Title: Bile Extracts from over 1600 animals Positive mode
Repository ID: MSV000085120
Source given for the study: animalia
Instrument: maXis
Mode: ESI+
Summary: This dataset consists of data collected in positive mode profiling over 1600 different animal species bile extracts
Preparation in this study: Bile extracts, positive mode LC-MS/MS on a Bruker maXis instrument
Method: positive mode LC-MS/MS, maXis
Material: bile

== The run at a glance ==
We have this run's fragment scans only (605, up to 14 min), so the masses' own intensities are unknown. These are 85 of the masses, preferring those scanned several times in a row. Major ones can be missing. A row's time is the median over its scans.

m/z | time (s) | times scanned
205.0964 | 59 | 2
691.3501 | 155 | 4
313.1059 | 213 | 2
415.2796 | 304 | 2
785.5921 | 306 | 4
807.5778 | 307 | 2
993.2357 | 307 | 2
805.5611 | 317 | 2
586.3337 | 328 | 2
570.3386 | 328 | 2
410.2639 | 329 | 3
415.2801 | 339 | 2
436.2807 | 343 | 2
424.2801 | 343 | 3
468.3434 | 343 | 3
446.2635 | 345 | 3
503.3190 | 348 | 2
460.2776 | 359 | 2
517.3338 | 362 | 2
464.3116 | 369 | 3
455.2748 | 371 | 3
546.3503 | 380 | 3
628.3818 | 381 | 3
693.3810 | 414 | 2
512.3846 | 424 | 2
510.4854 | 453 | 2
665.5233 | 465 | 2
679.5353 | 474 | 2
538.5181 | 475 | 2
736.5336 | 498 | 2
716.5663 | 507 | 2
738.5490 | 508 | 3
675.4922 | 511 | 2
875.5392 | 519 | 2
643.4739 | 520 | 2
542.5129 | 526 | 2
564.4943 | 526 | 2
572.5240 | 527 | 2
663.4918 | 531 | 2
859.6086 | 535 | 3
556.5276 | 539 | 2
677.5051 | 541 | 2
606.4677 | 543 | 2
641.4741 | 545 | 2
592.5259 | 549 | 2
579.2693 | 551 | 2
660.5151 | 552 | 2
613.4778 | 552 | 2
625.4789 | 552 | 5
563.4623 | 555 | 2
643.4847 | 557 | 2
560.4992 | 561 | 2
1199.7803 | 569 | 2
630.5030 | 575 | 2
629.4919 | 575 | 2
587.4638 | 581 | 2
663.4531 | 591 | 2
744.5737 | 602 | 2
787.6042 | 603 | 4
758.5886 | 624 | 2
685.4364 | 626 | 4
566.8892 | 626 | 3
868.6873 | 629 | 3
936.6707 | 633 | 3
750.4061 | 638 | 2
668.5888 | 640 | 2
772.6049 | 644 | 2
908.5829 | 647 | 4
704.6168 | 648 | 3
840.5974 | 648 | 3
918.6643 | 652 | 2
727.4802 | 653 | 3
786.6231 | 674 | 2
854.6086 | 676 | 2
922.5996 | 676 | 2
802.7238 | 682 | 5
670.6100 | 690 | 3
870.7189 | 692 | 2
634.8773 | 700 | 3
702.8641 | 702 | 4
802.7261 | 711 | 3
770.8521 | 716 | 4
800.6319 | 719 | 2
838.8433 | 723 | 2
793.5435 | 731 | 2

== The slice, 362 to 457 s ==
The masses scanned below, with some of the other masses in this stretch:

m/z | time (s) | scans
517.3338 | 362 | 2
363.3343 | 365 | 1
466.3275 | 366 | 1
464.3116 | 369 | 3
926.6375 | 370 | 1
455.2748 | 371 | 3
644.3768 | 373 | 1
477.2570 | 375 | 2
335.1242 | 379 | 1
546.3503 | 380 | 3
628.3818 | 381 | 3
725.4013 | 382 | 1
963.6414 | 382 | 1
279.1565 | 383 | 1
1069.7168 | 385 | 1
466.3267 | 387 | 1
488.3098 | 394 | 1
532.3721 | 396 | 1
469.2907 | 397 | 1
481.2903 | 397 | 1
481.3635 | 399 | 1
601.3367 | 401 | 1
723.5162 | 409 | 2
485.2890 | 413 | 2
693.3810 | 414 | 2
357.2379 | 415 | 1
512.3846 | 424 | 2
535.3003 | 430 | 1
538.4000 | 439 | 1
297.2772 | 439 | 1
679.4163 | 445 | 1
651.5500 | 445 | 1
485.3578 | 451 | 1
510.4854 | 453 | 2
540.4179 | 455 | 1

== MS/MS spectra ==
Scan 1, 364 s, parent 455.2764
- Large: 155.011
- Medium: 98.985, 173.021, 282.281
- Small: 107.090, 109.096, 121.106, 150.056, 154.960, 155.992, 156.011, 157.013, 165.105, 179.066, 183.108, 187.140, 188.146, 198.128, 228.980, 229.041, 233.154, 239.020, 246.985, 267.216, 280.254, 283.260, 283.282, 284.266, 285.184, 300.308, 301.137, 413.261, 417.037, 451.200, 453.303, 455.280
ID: Composition C21H44O8P+; not identified further.

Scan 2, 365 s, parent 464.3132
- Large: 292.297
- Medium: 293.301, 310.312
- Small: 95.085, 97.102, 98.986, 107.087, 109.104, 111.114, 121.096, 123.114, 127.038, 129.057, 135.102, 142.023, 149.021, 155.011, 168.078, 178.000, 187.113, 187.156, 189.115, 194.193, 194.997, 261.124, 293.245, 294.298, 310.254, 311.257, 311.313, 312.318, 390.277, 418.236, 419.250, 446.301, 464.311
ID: Composition C23H47NO6P+; not identified further. Estimated probability 0.93. Likely class: Glycerophospholipids. A better scan would help confirm this.
Assigned peaks:
- 95.085 C7H11+
- 292.297 C20H38N+ (loss of C3H9O6P)
- 310.312 C20H40NO+ (loss of C3H7O5P)
- 390.277 C20H41NO4P+ (loss of C3H6O2)
- 464.311 C23H47NO6P+ (precursor)

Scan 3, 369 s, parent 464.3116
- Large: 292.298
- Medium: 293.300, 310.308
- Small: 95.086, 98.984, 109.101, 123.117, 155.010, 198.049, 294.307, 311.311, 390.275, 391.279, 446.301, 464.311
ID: Composition C23H47NO6P+; not identified further. Estimated probability 1.00. Likely class: Glycerophospholipids.
Assigned peaks:
- 155.010 C3H8O5P+
- 292.298 C20H38N+ (loss of C3H9O6P)
- 310.308 C20H40NO+ (loss of C3H7O5P)
- 390.275 C20H41NO4P+ (loss of C3H6O2)
- 464.311 C23H47NO6P+ (precursor)

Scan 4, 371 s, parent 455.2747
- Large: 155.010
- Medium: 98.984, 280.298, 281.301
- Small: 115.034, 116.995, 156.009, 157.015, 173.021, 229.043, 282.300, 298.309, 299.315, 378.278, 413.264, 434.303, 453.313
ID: Ion C21H44O8P+, likely [M+H]+ of C21H43O8P; structure open. Estimated probability 0.90. Likely class: Glycerophospholipids. A better scan would help confirm this.
Assigned peaks:
- 98.984 H4O4P+
- 155.010 C3H8O5P+
- 173.021 C3H10O6P+

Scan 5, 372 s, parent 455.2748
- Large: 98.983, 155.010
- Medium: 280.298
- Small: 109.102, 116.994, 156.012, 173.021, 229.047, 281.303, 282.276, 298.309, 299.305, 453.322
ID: Tentatively the lipid LPG O-15:1 (C21H43O8P, [M+H]+). Estimated probability 0.64.
Assigned peaks:
- 98.983 H4O4P+
- 155.010 C3H8O5P+
- 173.021 C3H10O6P+

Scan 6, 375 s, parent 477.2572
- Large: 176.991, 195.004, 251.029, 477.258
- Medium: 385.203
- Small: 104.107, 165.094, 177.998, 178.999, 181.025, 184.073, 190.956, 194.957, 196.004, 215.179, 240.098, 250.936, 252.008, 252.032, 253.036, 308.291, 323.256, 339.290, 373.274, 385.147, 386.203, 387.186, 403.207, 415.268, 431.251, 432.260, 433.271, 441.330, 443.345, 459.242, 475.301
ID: Appears at about the same time as scan 5, and the two masses fit one molecule, C21H43O8P, as [M+H]+ there and [M+Na]+ here. Tentatively the lipid LPG O-15:1 (C21H43O8P, [M+Na]+). Estimated probability 0.57.
Assigned peaks:
- 176.991 C3H7NaO5P+
- 431.251 C20H41NaO6P+ (loss of CH2O2)
- 433.271 C20H43NaO6P+ (loss of CO2)
- 459.242 C21H41NaO7P+ (loss of H2O)
- 477.258 C21H43NaO8P+ (precursor)

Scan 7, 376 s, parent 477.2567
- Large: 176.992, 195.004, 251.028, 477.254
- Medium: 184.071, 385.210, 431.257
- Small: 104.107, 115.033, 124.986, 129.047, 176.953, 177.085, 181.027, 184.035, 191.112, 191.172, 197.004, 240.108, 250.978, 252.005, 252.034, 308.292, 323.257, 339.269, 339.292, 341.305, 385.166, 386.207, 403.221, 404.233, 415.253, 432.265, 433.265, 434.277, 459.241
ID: Appears at about the same time as scan 5, and together they fit one molecule, C21H43O8P, as [M+H]+ there and [M+Na]+ here. Tentatively the lipid LPG O-15:1 (C21H43O8P, [M+Na]+). Estimated probability 0.56.
Assigned peaks:
- 176.992 C3H7NaO5P+
- 251.028 C6H13NaO7P+
- 433.265 C20H43NaO6P+ (loss of CO2)
- 477.254 C21H43NaO8P+ (precursor)

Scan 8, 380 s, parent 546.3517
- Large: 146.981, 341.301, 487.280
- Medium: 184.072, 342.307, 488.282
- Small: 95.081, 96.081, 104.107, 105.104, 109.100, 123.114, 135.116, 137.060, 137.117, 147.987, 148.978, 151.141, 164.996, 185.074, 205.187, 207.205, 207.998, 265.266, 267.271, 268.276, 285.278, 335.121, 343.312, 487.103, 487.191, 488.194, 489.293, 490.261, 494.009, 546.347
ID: Probably LPC 18:0, C26H54NO7P, as [M+Na]+. Estimated probability 0.76.
Assigned peaks:
- 104.107 C5H14NO+
- 146.981 C2H5NaO4P+
- 285.278 C18H37O2+
- 341.301 C21H41O3+
- 487.280 C23H45NaO7P+ (loss of C3H9N)
- 546.347 C26H54NNaO7P+ (precursor)

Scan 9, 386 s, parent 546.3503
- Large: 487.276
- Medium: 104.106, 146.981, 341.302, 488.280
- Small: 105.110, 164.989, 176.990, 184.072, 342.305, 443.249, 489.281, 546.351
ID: C26H54NO7P, seen as [M+Na]+: LPC 18:0. Class: lysophosphatidylcholine.
Assigned peaks:
- 104.106 C5H14NO+
- 146.981 C2H5NaO4P+
- 176.990 C3H7NaO5P+
- 341.302 C21H41O3+
- 443.249 C21H41NaO6P+ (loss of C5H13NO)
- 487.276 C23H45NaO7P+ (loss of C3H9N)
- 546.351 C26H54NNaO7P+ (precursor)

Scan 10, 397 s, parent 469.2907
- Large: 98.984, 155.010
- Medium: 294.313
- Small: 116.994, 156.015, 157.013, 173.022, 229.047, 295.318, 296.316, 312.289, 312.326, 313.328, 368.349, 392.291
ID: Tentatively the lipid LPG O-16:1 (C22H45O8P, [M+H]+). Estimated probability 0.67.
Assigned peaks:
- 98.984 H4O4P+
- 155.010 C3H8O5P+

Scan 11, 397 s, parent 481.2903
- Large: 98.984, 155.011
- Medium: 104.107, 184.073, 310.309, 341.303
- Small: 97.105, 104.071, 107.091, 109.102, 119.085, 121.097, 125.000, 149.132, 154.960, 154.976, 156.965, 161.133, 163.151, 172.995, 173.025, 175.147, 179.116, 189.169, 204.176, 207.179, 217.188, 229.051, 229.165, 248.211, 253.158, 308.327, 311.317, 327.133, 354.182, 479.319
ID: Fragments with one fitting formula: 161.133 C12H17+, 149.132 C11H17+, 119.085 C9H11+, 109.102 C8H13+, 104.107 C5H14NO+. No formula scored well. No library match.

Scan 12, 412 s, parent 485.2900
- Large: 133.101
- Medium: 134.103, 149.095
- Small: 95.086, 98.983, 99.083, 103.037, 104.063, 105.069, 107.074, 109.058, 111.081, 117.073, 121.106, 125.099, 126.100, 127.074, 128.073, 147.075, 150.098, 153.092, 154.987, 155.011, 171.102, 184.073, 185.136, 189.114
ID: Likely CCCc1ccc(C2OC(C(O)CO)C3OC(c4ccc(CCC)cc4)OC(CCC)C3O2)cc1 (C29H40O6, [M+H]+). Estimated probability 0.72. Likely class: Benzene and substituted derivatives.
Candidates for C29H40O6 [M+H]+, with the chance of each:
- CCCc1ccc(C2OC(C(O)CO)C3OC(c4ccc(CCC)cc4)OC(CCC)C3O2)cc1: 72%
- something else: 28%
Assigned peaks:
- 127.074 C7H11O2+
- 133.101 C10H13+
- 149.095 C10H13O+
- 171.102 C9H15O3+

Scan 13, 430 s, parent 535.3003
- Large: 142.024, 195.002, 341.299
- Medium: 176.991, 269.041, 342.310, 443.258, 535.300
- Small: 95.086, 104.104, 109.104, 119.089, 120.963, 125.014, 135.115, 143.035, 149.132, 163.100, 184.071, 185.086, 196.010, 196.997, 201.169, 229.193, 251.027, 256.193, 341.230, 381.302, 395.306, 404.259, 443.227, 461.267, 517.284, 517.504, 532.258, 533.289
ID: Tentatively the lipid LPG 18:0 (C24H49O9P, [M+Na]+). A better scan would help confirm this. Estimated probability 0.69.
Assigned peaks:
- 95.086 C7H11+
- 176.991 C3H7NaO5P+
- 195.002 C3H9NaO6P+
- 517.284 C24H47NaO8P+ (loss of H2O)
- 535.300 C24H49NaO9P+ (precursor)

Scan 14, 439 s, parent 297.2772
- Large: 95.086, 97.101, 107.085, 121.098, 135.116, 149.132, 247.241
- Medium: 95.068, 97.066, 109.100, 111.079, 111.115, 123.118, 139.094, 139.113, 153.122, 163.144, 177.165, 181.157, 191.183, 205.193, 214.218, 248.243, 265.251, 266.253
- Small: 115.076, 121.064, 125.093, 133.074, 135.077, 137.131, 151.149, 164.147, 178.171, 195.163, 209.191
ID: Tentatively the lipid FA 18:1 methyl ester (C19H36O2, [M+H]+). Estimated probability 0.55.
Assigned peaks:
- 95.086 C7H11+
- 97.101 C7H13+
- 107.085 C8H11+
- 109.100 C8H13+ (loss of C11H24O2)
- 111.079 C7H11O+ (loss of C12H26O)
- 111.115 C8H15+ (loss of C11H22O2)
- 115.076 C6H11O2+ (loss of C13H26)
- 135.116 C10H15+
- 137.131 C10H17+ (loss of C9H20O2)
- 139.113 C9H15O+ (loss of C10H22O)
- 149.132 C11H17+
- 151.149 C11H19+ (loss of C8H18O2)
- 181.157 C12H21O+ (loss of C7H16O)
- 247.241 C18H31+
- 265.251 C18H33O+ (loss of CH4O)

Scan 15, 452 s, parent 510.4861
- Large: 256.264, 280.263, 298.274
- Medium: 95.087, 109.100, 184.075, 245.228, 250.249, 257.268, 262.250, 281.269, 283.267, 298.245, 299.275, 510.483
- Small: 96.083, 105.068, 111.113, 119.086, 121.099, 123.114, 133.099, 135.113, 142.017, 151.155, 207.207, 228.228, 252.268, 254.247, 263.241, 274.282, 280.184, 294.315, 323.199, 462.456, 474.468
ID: Tentatively the lipid Cer 32:1;O2 (C32H63NO3, [M+H]+). Estimated probability 0.59.
Assigned peaks:
- 105.068 C8H9+
- 109.100 C8H13+
- 119.086 C9H11+
- 133.099 C10H13+
- 245.228 C18H29+
- 252.268 C17H34N+
- 254.247 C16H32NO+
- 256.264 C16H34NO+
- 262.250 C18H32N+
- 280.263 C18H34NO+
- 294.315 C20H40N+
- 298.274 C18H36NO2+
- 474.468 C32H60NO+ (loss of 2 H2O)
- 510.483 C32H64NO3+ (precursor)

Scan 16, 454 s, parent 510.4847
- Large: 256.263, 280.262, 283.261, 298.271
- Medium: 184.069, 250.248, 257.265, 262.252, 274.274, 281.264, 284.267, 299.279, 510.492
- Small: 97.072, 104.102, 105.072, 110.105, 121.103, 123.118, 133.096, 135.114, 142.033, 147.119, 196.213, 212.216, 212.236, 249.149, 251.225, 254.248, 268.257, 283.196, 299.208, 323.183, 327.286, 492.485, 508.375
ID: Tentatively the lipid Cer 32:1;O2 (C32H63NO3, [M+H]+). Estimated probability 0.59.
Assigned peaks:
- 123.118 C9H15+
- 212.236 C14H30N+
- 254.248 C16H32NO+
- 256.263 C16H34NO+
- 262.252 C18H32N+
- 274.274 C16H36NO2+
- 280.262 C18H34NO+
- 283.261 C18H35O2+
- 298.271 C18H36NO2+
- 327.286 C20H39O3+ (loss of C12H25N)
- 510.492 C32H64NO3+ (precursor)

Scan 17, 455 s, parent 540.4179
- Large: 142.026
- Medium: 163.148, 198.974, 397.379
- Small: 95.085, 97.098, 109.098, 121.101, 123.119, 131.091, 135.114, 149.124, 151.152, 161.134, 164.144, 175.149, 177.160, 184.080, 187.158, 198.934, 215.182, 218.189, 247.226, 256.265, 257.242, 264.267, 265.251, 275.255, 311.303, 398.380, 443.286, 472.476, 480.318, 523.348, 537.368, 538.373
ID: Fragments with one fitting formula: 163.148 C12H19+, 121.101 C9H13+, 95.085 C7H11+. No formula scored well. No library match.

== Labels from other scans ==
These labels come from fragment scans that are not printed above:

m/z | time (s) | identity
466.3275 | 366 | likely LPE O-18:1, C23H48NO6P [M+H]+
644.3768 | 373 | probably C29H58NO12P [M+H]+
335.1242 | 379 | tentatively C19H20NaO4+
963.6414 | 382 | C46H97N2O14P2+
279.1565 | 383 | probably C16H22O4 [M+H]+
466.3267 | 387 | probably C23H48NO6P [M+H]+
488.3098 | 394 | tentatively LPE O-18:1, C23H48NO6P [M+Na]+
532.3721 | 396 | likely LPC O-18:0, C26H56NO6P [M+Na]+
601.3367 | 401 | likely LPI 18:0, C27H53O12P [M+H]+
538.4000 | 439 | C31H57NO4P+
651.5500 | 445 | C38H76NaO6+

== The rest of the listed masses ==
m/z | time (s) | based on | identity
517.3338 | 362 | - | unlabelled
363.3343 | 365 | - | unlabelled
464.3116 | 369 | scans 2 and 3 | probably C23H47NO6P+
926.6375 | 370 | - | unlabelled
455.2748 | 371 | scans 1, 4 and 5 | tentatively LPG O-15:1, C21H43O8P [M+H]+
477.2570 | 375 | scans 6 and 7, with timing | probably [M+Na]+ of the molecule that gives 455.2748 (tentatively LPG O-15:1)
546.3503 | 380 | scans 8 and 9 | likely LPC 18:0, C26H54NO7P [M+Na]+
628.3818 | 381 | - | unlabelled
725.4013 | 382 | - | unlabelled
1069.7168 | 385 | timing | probably [2M+Na]+ of the molecule that gives 546.3503 (likely LPC 18:0)
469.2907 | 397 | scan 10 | tentatively LPG O-16:1, C22H45O8P [M+H]+
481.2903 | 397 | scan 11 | unlabelled
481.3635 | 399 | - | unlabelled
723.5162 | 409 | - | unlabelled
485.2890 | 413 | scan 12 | likely CCCc1ccc(C2OC(C(O)CO)C3OC(c4ccc(CCC)cc4)OC(CCC)C3O2)cc1, C29H40O6 [M+H]+
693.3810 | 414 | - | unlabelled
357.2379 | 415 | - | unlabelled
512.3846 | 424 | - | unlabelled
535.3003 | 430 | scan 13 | tentatively LPG 18:0, C24H49O9P [M+Na]+
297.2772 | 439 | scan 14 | tentatively FA 18:1 methyl ester, C19H36O2 [M+H]+
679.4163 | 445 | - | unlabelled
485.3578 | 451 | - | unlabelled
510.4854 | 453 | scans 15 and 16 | tentatively Cer 32:1;O2, C32H63NO3 [M+H]+
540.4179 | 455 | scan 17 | unlabelled

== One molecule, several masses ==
- At 371 s, 2 masses probably come from one molecule, tentatively LPG O-15:1 (C21H43O8P): 455.2748 [M+H]+ and 477.2570 [M+Na]+.
- At 380 s, 2 masses probably come from one molecule, likely LPC 18:0 (C26H54NO7P): 546.3503 [M+Na]+ and 1069.7168 [2M+Na]+.